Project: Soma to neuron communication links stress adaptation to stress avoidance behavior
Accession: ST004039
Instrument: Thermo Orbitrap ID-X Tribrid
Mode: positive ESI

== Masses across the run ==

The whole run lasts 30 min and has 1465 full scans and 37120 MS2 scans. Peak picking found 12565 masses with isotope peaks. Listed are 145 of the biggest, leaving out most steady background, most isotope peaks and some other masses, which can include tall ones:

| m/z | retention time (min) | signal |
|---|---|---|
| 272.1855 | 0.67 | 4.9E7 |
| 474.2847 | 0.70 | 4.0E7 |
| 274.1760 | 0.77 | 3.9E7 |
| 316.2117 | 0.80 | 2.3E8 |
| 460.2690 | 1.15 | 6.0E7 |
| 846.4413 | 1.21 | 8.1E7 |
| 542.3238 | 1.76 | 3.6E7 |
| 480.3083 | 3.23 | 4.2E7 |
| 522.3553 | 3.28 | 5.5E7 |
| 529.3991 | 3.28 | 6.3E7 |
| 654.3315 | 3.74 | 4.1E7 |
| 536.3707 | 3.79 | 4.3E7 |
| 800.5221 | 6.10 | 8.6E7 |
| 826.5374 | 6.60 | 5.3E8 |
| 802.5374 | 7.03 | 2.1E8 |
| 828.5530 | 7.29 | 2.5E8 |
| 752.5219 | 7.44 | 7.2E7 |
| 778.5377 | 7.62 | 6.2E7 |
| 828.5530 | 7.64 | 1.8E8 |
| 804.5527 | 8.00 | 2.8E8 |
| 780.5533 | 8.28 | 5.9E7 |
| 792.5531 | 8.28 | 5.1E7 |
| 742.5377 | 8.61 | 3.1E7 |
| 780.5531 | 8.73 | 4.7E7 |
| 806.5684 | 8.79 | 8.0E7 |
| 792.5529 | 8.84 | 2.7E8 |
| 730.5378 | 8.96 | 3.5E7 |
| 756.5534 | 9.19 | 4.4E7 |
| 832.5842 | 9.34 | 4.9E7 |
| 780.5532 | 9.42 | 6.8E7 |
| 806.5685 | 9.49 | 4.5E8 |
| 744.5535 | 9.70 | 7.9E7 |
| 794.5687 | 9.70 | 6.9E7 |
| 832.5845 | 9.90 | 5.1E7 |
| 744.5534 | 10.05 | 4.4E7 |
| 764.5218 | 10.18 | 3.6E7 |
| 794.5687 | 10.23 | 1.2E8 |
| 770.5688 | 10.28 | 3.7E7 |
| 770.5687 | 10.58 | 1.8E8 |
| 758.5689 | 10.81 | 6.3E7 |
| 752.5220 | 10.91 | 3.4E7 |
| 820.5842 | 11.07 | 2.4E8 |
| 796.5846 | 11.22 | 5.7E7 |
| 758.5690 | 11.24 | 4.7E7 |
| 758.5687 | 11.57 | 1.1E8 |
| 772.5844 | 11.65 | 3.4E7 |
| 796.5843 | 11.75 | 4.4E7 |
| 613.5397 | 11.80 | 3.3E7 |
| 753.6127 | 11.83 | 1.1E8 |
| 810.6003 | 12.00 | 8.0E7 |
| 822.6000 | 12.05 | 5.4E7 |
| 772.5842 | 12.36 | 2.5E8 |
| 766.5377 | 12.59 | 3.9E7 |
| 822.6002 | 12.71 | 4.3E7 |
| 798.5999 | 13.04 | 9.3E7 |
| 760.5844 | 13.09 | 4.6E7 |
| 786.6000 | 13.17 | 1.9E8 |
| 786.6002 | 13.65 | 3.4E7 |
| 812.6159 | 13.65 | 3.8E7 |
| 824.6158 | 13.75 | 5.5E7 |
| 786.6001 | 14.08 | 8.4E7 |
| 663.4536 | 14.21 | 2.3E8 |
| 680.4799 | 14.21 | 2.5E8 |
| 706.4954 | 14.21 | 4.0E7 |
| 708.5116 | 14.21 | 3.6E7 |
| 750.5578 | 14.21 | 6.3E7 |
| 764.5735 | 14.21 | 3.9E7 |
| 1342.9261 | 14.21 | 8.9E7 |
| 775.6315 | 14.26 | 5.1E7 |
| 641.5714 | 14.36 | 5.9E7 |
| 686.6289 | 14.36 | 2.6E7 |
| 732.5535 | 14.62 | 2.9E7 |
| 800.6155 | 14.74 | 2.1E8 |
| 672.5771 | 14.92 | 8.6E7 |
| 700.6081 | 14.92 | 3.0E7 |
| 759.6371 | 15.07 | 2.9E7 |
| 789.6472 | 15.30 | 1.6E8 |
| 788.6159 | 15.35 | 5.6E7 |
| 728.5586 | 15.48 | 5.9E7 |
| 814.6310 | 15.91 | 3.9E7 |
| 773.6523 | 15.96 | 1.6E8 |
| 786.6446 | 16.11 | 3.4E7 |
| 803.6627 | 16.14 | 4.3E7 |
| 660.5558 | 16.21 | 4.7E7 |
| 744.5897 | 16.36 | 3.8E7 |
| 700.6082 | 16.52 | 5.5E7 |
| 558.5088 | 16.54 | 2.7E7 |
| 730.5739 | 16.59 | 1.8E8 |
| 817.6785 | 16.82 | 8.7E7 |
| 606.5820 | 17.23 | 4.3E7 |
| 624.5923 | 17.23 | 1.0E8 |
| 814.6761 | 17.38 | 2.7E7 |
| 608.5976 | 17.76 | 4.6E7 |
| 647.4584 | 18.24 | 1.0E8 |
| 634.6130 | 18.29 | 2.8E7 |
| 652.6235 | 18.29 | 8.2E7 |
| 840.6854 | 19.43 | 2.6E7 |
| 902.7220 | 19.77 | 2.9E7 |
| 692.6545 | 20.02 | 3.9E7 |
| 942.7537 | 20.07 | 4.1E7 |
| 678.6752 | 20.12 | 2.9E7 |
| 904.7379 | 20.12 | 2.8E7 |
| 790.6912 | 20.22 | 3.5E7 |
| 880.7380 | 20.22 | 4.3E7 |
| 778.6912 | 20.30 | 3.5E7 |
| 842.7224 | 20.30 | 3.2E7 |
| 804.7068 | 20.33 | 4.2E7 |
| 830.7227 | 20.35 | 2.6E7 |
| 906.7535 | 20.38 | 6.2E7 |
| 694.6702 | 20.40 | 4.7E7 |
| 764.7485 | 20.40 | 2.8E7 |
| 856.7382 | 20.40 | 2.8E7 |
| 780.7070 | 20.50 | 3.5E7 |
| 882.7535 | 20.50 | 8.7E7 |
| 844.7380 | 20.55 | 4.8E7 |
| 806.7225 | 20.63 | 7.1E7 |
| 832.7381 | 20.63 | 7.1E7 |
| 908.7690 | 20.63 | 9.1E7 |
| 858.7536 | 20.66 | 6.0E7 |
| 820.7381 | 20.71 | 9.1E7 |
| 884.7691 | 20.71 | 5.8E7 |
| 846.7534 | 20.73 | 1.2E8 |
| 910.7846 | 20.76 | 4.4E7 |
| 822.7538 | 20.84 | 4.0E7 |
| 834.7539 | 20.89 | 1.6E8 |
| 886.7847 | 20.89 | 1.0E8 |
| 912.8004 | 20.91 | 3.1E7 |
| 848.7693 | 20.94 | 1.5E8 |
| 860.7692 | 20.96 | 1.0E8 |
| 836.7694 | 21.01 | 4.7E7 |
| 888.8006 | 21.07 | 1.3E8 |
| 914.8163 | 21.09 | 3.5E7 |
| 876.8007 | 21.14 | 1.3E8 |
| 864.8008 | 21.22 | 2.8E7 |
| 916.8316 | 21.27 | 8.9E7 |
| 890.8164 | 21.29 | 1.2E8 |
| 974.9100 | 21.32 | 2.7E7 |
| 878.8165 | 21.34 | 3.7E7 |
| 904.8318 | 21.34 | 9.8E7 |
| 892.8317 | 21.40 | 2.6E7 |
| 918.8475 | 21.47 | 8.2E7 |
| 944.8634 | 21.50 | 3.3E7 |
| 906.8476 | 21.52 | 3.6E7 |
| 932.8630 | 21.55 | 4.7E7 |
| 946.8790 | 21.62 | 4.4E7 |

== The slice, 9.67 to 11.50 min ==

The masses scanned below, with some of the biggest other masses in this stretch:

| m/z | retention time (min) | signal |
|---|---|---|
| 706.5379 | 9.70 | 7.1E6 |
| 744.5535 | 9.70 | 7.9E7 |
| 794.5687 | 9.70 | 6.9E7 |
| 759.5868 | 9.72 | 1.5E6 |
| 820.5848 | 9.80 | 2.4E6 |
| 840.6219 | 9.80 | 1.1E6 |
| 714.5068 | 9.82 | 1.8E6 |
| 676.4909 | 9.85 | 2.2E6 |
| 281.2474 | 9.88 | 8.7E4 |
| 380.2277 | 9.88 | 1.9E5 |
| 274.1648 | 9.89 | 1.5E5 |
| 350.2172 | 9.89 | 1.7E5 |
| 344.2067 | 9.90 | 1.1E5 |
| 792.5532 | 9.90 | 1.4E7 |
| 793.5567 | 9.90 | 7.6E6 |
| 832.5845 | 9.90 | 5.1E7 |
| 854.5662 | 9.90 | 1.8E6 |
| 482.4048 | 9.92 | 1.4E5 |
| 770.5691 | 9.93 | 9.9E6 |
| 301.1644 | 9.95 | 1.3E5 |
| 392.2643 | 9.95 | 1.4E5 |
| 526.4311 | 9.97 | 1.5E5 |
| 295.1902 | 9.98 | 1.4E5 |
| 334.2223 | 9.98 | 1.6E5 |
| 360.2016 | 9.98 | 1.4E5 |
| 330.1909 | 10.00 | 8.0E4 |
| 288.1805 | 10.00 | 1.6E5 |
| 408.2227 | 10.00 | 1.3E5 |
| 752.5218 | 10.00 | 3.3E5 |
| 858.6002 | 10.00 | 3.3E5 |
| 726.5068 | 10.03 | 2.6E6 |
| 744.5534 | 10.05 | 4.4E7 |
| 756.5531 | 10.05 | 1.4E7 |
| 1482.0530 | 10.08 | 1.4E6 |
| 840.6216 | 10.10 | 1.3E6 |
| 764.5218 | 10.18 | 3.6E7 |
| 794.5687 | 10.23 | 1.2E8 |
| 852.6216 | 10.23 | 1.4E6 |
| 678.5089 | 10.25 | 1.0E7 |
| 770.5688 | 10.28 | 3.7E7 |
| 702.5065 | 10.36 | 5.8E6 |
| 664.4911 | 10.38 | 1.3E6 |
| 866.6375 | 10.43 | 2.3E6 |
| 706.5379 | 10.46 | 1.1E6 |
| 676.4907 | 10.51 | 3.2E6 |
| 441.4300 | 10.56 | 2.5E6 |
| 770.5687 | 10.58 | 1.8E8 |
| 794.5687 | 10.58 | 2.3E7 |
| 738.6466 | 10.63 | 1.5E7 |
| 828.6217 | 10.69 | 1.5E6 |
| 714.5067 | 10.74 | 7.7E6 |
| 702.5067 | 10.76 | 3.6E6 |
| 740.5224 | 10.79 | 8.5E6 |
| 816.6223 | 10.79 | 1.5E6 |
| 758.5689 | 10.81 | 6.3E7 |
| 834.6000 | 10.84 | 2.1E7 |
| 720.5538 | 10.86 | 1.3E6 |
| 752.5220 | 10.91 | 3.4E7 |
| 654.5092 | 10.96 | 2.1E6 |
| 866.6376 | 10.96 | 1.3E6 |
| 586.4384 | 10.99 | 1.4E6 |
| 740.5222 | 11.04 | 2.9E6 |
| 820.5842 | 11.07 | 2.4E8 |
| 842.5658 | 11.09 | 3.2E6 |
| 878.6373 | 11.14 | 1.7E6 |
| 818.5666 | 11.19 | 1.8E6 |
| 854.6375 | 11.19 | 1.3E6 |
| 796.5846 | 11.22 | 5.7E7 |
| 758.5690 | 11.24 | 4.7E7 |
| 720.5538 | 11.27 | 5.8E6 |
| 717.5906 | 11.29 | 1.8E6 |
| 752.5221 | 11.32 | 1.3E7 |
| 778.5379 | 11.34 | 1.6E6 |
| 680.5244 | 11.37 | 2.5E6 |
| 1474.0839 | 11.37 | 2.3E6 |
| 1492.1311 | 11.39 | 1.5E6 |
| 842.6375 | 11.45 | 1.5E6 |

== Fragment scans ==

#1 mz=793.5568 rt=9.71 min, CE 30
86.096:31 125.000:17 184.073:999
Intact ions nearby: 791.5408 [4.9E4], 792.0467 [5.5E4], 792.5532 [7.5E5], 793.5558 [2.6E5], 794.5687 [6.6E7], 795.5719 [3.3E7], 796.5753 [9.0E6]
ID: Tentatively PE-NMe2(20:5(5Z,8Z,11Z,14Z,17Z)/18:1(11Z)), CCC=CCC=CCC=CCC=CCC=CCCCC(=O)OCC(COP(=O)(O)OCCN(C)C)OC(=O)CCCCCCCCCC=CCCCCCC or a related isomer (C45H78NO8P, [M+H]+). The selected precursor is its M+1 isotope peak. (p = 0.52)

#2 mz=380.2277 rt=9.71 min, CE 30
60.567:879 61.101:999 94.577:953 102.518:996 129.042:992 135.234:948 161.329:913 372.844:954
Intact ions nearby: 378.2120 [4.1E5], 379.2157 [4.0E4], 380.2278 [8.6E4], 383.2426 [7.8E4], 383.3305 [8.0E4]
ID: Ion formula probably C17H34NO8+. Another ion of the same compound would help confirm this. Much of the strong signal is not assigned to this ion.

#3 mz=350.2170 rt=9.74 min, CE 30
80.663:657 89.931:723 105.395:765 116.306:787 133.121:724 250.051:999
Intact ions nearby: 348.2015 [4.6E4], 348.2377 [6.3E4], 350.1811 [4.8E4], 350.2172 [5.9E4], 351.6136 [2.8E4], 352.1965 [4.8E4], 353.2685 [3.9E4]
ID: Ion formula probably C16H32NO7+. Another ion of the same compound would help confirm this. Much of the strong signal is not assigned to this ion.

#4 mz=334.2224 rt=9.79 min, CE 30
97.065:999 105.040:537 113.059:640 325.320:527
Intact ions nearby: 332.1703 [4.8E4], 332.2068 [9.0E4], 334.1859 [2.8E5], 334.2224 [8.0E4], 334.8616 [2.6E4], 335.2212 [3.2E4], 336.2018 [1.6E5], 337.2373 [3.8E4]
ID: Composition C16H32NO6+; not identified further. A better scan would help confirm this. (p = 0.93) The spectrum may be mixed.
Peaks: m/z 113.059 C6H9O2+; m/z 97.065 C6H9O+

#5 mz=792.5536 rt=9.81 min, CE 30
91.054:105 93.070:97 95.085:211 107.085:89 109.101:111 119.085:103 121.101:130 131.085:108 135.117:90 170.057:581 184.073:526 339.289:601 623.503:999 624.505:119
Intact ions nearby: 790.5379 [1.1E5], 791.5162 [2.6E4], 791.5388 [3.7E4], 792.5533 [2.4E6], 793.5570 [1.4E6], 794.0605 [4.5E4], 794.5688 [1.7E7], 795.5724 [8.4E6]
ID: Ion formula probably C43H80NNaO8P+.
Peaks: m/z 623.503 C41H67O4+; m/z 339.289 C21H39O3+; m/z 135.117 C10H15+; m/z 131.085 C10H11+; m/z 121.101 C9H13+; m/z 119.085 C9H11+; m/z 109.101 C8H13+; m/z 107.085 C8H11+; m/z 95.085 C7H11+; m/z 93.070 C7H9+; m/z 91.054 C7H7+

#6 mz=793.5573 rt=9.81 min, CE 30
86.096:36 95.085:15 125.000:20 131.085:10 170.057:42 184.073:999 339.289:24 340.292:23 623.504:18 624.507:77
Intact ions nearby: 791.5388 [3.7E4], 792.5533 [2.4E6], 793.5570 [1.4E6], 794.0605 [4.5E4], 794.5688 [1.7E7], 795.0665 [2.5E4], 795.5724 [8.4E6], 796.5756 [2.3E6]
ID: Tentatively PE-NMe2(18:2(9Z,12Z)/20:4(8Z,11Z,14Z,17Z)), CCC=CCC=CCC=CCC=CCCCCCCC(=O)OC(COC(=O)CCCCCCCC=CCC=CCCCCC)COP(=O)(O)OCCN(C)C or a related isomer (C45H78NO8P, [M+H]+). (p = 0.52) Class: Glycerophospholipids. The selected precursor is its M+1 isotope peak.

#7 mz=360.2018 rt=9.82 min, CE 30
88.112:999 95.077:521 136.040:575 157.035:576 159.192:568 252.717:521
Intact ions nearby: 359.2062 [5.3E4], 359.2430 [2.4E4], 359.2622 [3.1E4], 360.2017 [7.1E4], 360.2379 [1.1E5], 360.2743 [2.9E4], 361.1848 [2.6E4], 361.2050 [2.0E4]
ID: Ion formula probably C17H30NO7+. Another ion of the same compound would help confirm this. The spectrum may be mixed.

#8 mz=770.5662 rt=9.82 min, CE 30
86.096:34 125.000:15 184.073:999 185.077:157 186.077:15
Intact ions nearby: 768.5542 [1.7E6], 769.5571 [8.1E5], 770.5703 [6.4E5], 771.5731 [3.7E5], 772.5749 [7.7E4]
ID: Composition C43H81NO8P+; not identified further. (p = 0.91). Class: Glycerophospholipids. A better scan would help confirm this.
Peaks: m/z 184.073 C5H15NO4P+

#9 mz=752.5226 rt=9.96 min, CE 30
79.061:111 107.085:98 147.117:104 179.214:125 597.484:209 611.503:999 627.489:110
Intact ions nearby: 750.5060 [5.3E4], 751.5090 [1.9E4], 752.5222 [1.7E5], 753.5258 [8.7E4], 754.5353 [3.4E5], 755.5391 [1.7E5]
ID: Lipid: PE 37:5 (C42H74NO8P, [M+H]+).
Peaks: m/z 627.489 C40H68O3P+ (C2H7NO5 lost); m/z 611.503 C40H67O4+ (C2H8NO4P lost); m/z 597.484 C32H70O7P+ (C10H5NO lost); m/z 147.117 C11H15+; m/z 107.085 C8H11+

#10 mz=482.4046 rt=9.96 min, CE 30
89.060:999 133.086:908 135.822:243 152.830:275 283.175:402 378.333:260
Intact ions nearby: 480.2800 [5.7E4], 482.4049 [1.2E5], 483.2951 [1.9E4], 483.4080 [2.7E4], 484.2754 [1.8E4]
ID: Ion C25H56NO7+, likely [M+NH4]+ of C25H52O7; structure open. (p = 0.96). Class: Organooxygen compounds.
Peaks: m/z 283.175 C12H27O7+ (C13H29N lost)

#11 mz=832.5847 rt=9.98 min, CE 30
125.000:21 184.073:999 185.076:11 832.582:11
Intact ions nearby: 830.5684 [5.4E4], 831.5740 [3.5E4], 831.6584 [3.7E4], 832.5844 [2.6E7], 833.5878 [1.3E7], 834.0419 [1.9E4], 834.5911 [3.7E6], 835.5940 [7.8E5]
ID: Ion C48H83NO8P+, likely [M+H]+ of C48H82NO8P; structure open. (p = 0.99). Class: Glycerophospholipids.
Peaks: m/z 832.582 precursor; m/z 184.073 C5H15NO4P+

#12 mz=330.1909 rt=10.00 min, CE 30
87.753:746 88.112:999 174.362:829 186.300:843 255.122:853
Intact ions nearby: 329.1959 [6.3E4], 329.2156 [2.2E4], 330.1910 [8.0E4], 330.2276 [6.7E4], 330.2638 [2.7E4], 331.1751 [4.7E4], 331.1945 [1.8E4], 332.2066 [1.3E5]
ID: Ion formula probably C16H28NO6+. A better scan would help confirm this. Much of the strong signal is not assigned to this ion. The spectrum may be mixed.

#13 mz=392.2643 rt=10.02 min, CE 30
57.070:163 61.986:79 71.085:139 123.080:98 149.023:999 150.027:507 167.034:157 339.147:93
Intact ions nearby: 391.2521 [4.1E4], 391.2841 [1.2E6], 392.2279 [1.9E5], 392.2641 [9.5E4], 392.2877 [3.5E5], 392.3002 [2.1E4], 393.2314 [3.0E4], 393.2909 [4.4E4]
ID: Ion formula probably C19H38NO7+. Another ion of the same compound would help confirm this. (p = 0.66) The spectrum may be mixed.
Peaks: m/z 167.034 C8H7O4+; m/z 149.023 C8H5O3+; m/z 123.080 C8H11O+; m/z 71.085 C5H11+; m/z 57.070 C4H9+

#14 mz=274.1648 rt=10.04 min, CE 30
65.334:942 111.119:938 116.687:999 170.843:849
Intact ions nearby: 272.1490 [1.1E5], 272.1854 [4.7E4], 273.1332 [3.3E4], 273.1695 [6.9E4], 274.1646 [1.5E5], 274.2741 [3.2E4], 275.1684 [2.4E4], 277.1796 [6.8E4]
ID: Ion formula probably C13H24NO5+. A better scan would help confirm this. Much of the strong signal is not assigned to this ion.

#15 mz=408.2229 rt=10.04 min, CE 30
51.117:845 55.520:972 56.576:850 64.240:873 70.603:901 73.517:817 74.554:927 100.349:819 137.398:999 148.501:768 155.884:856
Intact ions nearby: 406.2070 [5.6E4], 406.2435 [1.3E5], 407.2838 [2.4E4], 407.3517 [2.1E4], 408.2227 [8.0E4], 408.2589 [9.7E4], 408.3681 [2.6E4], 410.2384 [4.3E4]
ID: Ion formula probably C18H34NO9+. Another ion of the same compound would help confirm this. Much of the strong signal is not assigned to this ion. The spectrum may be mixed.

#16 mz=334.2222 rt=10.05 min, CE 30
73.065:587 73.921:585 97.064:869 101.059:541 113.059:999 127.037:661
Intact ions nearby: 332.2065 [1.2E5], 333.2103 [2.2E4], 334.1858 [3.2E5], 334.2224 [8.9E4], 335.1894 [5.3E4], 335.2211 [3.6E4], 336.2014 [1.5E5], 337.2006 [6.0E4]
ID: Composition C16H32NO6+; not identified further. A better scan would help confirm this. (p = 0.93) The spectrum may be mixed.
Peaks: m/z 113.059 C6H9O2+; m/z 101.059 C5H9O2+; m/z 97.064 C6H9O+; m/z 73.065 C4H9O+

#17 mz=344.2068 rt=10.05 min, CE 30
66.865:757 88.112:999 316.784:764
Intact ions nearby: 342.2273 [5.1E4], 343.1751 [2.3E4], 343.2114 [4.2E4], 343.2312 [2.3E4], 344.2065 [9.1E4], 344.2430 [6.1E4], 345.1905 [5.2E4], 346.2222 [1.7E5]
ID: Ion formula probably C17H30NO6+. Another ion of the same compound would help confirm this. Much of the strong signal is not assigned to this ion.

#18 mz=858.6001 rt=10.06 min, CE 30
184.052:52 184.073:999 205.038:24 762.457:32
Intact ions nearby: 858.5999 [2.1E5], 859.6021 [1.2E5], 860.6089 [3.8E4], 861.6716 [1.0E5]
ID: Ion C50H85NO8P+, likely [M+H]+ of C50H84NO8P; structure open. (p = 0.92). Class: Glycerophospholipids.
Peaks: m/z 184.073 C5H15NO4P+

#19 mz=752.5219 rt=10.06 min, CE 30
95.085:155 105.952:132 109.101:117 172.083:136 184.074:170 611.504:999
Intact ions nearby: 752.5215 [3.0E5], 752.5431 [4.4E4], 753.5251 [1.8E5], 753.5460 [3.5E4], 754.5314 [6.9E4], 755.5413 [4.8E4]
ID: Composition C42H75NO8P+; not identified further. (p = 0.99). Class: Glycerophospholipids.
Peaks: m/z 109.101 C8H13+; m/z 95.085 C7H11+

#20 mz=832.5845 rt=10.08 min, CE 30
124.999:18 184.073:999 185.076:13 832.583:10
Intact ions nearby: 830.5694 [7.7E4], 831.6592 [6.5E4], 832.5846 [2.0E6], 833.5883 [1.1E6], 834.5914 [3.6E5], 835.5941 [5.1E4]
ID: Ion C48H83NO8P+, likely [M+H]+ of C48H82NO8P; structure open. (p = 0.99). Class: Glycerophospholipids.
Peaks: m/z 832.583 precursor; m/z 184.073 C5H15NO4P+

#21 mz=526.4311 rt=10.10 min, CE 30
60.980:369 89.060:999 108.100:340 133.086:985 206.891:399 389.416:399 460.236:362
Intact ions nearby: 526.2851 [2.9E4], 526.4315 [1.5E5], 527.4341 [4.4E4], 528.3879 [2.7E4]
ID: Ion formula probably C27H60NO8+. (p = 0.63).
Chance of each structure for C27H56O8 [M+NH4]+: CCCCCCCCCCCCCOCCOCCOCCOCCOCCOCCOCCO, p=11%; something else, p=89%

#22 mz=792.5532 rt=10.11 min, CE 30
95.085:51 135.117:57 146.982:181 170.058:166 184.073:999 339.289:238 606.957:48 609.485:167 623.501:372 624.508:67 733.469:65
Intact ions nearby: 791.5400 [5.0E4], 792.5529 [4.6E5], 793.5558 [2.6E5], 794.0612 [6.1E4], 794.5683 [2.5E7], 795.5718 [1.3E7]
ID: Ion C45H79NO8P+, likely [M+H]+ of C45H78NO8P; structure open. (p = 0.97). Class: Glycerophospholipids.
Peaks: m/z 339.289 C21H39O3+; m/z 184.073 C5H15NO4P+; m/z 170.058 C4H13NO4P+; m/z 135.117 C10H15+; m/z 95.085 C7H11+
Chance of each structure for C45H78NO8P [M+H]+: PE-NMe2(18:2(9Z,12Z)/20:4(5Z,8Z,11Z,14Z)), CCCCCC=CCC=CCC=CCC=CCCCC(=O)OC(COC(=O)CCCCCCCC=CCC=CCCCCC)COP(=O)(O)OCCN(C)C, p=25%; PE-NMe2(20:4(5Z,8Z,11Z,14Z)/18:2(9Z,12Z)), CCCCCC=CCC=CCC=CCC=CCCCC(=O)OCC(COP(=O)(O)OCCN(C)C)OC(=O)CCCCCCCC=CCC=CCCCCC, p=23%; something else, p=52%

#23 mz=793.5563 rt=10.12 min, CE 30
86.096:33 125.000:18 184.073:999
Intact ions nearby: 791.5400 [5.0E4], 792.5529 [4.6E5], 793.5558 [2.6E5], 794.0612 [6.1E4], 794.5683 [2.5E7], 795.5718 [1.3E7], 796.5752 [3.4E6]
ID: Tentatively PE-NMe2(20:5(5Z,8Z,11Z,14Z,17Z)/18:1(11Z)), CCC=CCC=CCC=CCC=CCC=CCCCC(=O)OCC(COP(=O)(O)OCCN(C)C)OC(=O)CCCCCCCCCC=CCCCCCC or a related isomer (C45H78NO8P, [M+H]+). (p = 0.52) Class: Glycerophospholipids. The selected precursor is its M+1 isotope peak.

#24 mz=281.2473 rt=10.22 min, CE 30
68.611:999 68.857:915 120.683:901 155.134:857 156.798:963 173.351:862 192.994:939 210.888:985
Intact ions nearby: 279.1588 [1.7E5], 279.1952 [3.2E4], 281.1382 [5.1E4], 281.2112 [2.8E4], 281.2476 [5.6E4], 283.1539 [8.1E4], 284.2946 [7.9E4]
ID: Ion formula probably C18H33O2+. Much of the strong signal is not assigned to this ion. The spectrum may be mixed.

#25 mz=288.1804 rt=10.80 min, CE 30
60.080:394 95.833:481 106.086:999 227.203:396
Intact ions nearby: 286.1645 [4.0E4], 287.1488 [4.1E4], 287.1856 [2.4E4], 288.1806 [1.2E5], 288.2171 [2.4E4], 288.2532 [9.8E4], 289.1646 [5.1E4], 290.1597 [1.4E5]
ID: Ion formula probably C14H26NO5+. (p = 0.74).
Peaks: m/z 106.086 C4H12NO2+ (C10H14O3 lost); m/z 60.080 C3H10N+

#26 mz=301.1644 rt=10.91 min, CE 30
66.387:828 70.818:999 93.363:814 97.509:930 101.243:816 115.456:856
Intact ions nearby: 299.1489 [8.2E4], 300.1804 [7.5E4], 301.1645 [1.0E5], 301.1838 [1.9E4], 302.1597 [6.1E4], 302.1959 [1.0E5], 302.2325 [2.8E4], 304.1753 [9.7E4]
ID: Ion formula probably C15H25O6+. Another ion of the same compound would help confirm this. Much of the strong signal is not assigned to this ion.

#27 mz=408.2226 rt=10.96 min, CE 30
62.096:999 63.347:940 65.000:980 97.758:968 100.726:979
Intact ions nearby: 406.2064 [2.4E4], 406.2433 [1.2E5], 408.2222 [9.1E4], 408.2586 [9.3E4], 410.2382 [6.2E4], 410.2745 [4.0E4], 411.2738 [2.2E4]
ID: Ion formula probably C18H34NO9+. Another ion of the same compound would help confirm this. Much of the strong signal is not assigned to this ion. The spectrum may be mixed.

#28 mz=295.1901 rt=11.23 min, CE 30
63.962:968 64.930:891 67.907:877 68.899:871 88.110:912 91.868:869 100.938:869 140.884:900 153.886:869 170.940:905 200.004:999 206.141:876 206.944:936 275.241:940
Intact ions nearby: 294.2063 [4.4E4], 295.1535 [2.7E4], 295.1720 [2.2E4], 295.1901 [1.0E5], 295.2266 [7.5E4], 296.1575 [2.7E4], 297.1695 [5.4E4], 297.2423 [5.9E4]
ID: Ion formula probably C17H27O4+. A better scan would help confirm this. Much of the strong signal is not assigned to this ion. The spectrum may be mixed.

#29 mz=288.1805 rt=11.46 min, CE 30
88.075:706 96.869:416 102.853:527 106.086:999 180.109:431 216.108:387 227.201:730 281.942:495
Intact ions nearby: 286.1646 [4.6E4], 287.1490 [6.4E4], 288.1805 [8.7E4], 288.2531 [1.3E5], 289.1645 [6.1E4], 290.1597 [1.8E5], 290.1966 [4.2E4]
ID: Ion formula probably C14H26NO5+. Much of the strong signal is not assigned to this ion. The spectrum may be mixed.

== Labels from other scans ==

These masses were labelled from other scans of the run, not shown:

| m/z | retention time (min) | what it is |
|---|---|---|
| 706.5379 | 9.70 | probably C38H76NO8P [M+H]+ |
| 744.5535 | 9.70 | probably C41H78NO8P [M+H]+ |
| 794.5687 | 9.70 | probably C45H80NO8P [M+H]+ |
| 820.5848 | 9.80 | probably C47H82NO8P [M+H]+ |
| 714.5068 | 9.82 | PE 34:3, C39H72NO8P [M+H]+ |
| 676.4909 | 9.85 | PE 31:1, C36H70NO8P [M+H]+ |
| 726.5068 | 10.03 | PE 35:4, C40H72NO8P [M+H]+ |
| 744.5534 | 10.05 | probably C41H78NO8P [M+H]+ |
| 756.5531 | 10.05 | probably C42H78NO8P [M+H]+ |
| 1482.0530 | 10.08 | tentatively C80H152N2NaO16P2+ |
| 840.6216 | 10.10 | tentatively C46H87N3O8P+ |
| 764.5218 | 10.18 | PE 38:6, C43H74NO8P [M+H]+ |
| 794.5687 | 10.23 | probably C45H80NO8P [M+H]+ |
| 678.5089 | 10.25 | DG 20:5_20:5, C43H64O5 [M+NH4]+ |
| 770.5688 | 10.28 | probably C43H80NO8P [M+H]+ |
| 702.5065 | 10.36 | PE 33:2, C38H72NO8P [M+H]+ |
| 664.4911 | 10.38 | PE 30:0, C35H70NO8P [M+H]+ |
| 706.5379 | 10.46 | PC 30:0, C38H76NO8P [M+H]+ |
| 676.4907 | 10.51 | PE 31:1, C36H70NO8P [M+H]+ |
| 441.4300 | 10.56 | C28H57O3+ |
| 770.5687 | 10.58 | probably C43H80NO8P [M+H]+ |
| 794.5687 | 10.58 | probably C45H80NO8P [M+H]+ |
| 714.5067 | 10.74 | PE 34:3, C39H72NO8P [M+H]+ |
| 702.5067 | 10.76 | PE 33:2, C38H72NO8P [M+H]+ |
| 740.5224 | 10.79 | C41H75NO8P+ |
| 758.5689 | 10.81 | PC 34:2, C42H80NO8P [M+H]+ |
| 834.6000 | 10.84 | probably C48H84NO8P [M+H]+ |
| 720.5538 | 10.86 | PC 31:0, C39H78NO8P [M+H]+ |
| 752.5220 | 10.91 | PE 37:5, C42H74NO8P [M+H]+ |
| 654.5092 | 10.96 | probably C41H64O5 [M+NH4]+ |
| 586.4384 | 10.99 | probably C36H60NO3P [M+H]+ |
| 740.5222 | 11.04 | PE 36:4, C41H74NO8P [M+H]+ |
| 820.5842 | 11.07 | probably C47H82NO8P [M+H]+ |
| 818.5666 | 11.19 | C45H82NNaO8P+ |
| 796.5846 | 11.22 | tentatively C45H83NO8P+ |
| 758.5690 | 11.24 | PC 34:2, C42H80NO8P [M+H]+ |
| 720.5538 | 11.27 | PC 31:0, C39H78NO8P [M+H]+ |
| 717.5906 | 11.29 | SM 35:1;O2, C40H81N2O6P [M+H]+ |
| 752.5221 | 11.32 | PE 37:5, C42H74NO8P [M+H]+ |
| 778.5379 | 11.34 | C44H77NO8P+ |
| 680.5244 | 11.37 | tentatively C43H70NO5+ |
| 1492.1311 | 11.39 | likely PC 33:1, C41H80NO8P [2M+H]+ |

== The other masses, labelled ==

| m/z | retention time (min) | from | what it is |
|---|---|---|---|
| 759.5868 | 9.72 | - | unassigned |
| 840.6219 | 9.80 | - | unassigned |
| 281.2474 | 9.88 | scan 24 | tentatively C18H33O2+ (the spectrum may be mixed) |
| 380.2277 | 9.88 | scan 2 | tentatively C17H34NO8+ (the spectrum may be mixed) |
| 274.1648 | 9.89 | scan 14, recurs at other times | tentatively C13H24NO5+ (the spectrum may be mixed) (perhaps background, or a peak's tail) |
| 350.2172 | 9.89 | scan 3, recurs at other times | tentatively C16H32NO7+ (the spectrum may be mixed) (perhaps background, or a peak's tail) |
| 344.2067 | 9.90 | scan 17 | tentatively C17H30NO6+ (the spectrum may be mixed) |
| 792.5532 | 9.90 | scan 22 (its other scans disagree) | probably C45H78NO8P [M+H]+ |
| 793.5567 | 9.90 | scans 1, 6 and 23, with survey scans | probably an isotope peak of 792.5532 |
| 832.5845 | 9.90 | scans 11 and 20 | probably C48H82NO8P [M+H]+ |
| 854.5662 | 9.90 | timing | probably [M+Na]+ of the molecule that gives 832.5845 (C48H82NO8P) |
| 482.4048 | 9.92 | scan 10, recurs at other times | probably C25H52O7 [M+NH4]+ (perhaps background, or a peak's tail) |
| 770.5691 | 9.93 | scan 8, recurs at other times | probably C43H81NO8P+ (perhaps background, or a peak's tail) |
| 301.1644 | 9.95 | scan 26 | tentatively C15H25O6+ (the spectrum may be mixed) |
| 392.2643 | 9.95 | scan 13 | tentatively C19H38NO7+ (the spectrum may be mixed) |
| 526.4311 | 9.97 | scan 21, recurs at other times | tentatively C27H60NO8+ (perhaps background, or a peak's tail) |
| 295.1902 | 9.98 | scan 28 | tentatively C17H27O4+ (the spectrum may be mixed) |
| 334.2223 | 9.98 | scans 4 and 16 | probably C16H32NO6+ (the spectrum may be mixed) |
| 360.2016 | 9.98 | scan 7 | tentatively C17H30NO7+ (the spectrum may be mixed) |
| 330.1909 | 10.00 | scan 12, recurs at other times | tentatively C16H28NO6+ (the spectrum may be mixed) (perhaps background, or a peak's tail) |
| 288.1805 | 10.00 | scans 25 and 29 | tentatively C14H26NO5+ |
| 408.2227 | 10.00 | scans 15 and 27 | tentatively C18H34NO9+ (the spectrum may be mixed) |
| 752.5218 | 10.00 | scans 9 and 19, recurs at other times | PE 37:5, C42H74NO8P [M+H]+ (perhaps background, or a peak's tail) |
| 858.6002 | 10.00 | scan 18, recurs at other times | probably C50H84NO8P [M+H]+ (perhaps background, or a peak's tail) |
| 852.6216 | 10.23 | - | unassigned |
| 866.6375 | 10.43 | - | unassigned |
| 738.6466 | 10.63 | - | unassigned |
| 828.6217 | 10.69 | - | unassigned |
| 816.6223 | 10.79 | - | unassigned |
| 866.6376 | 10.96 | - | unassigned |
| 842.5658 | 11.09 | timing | probably [M+Na]+ of the molecule that gives 820.5842 (C47H82NO8P) |
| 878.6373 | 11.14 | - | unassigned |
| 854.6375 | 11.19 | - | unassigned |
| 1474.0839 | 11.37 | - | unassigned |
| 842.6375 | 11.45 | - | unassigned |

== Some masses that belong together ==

- At 9.90 min, 2 masses probably come from one molecule, C48H82NO8P: 832.5845 [M+H]+ and 854.5662 [M+Na]+.
- At 11.07 min, 2 masses probably come from one molecule, C47H82NO8P: 820.5842 [M+H]+ and 842.5658 [M+Na]+.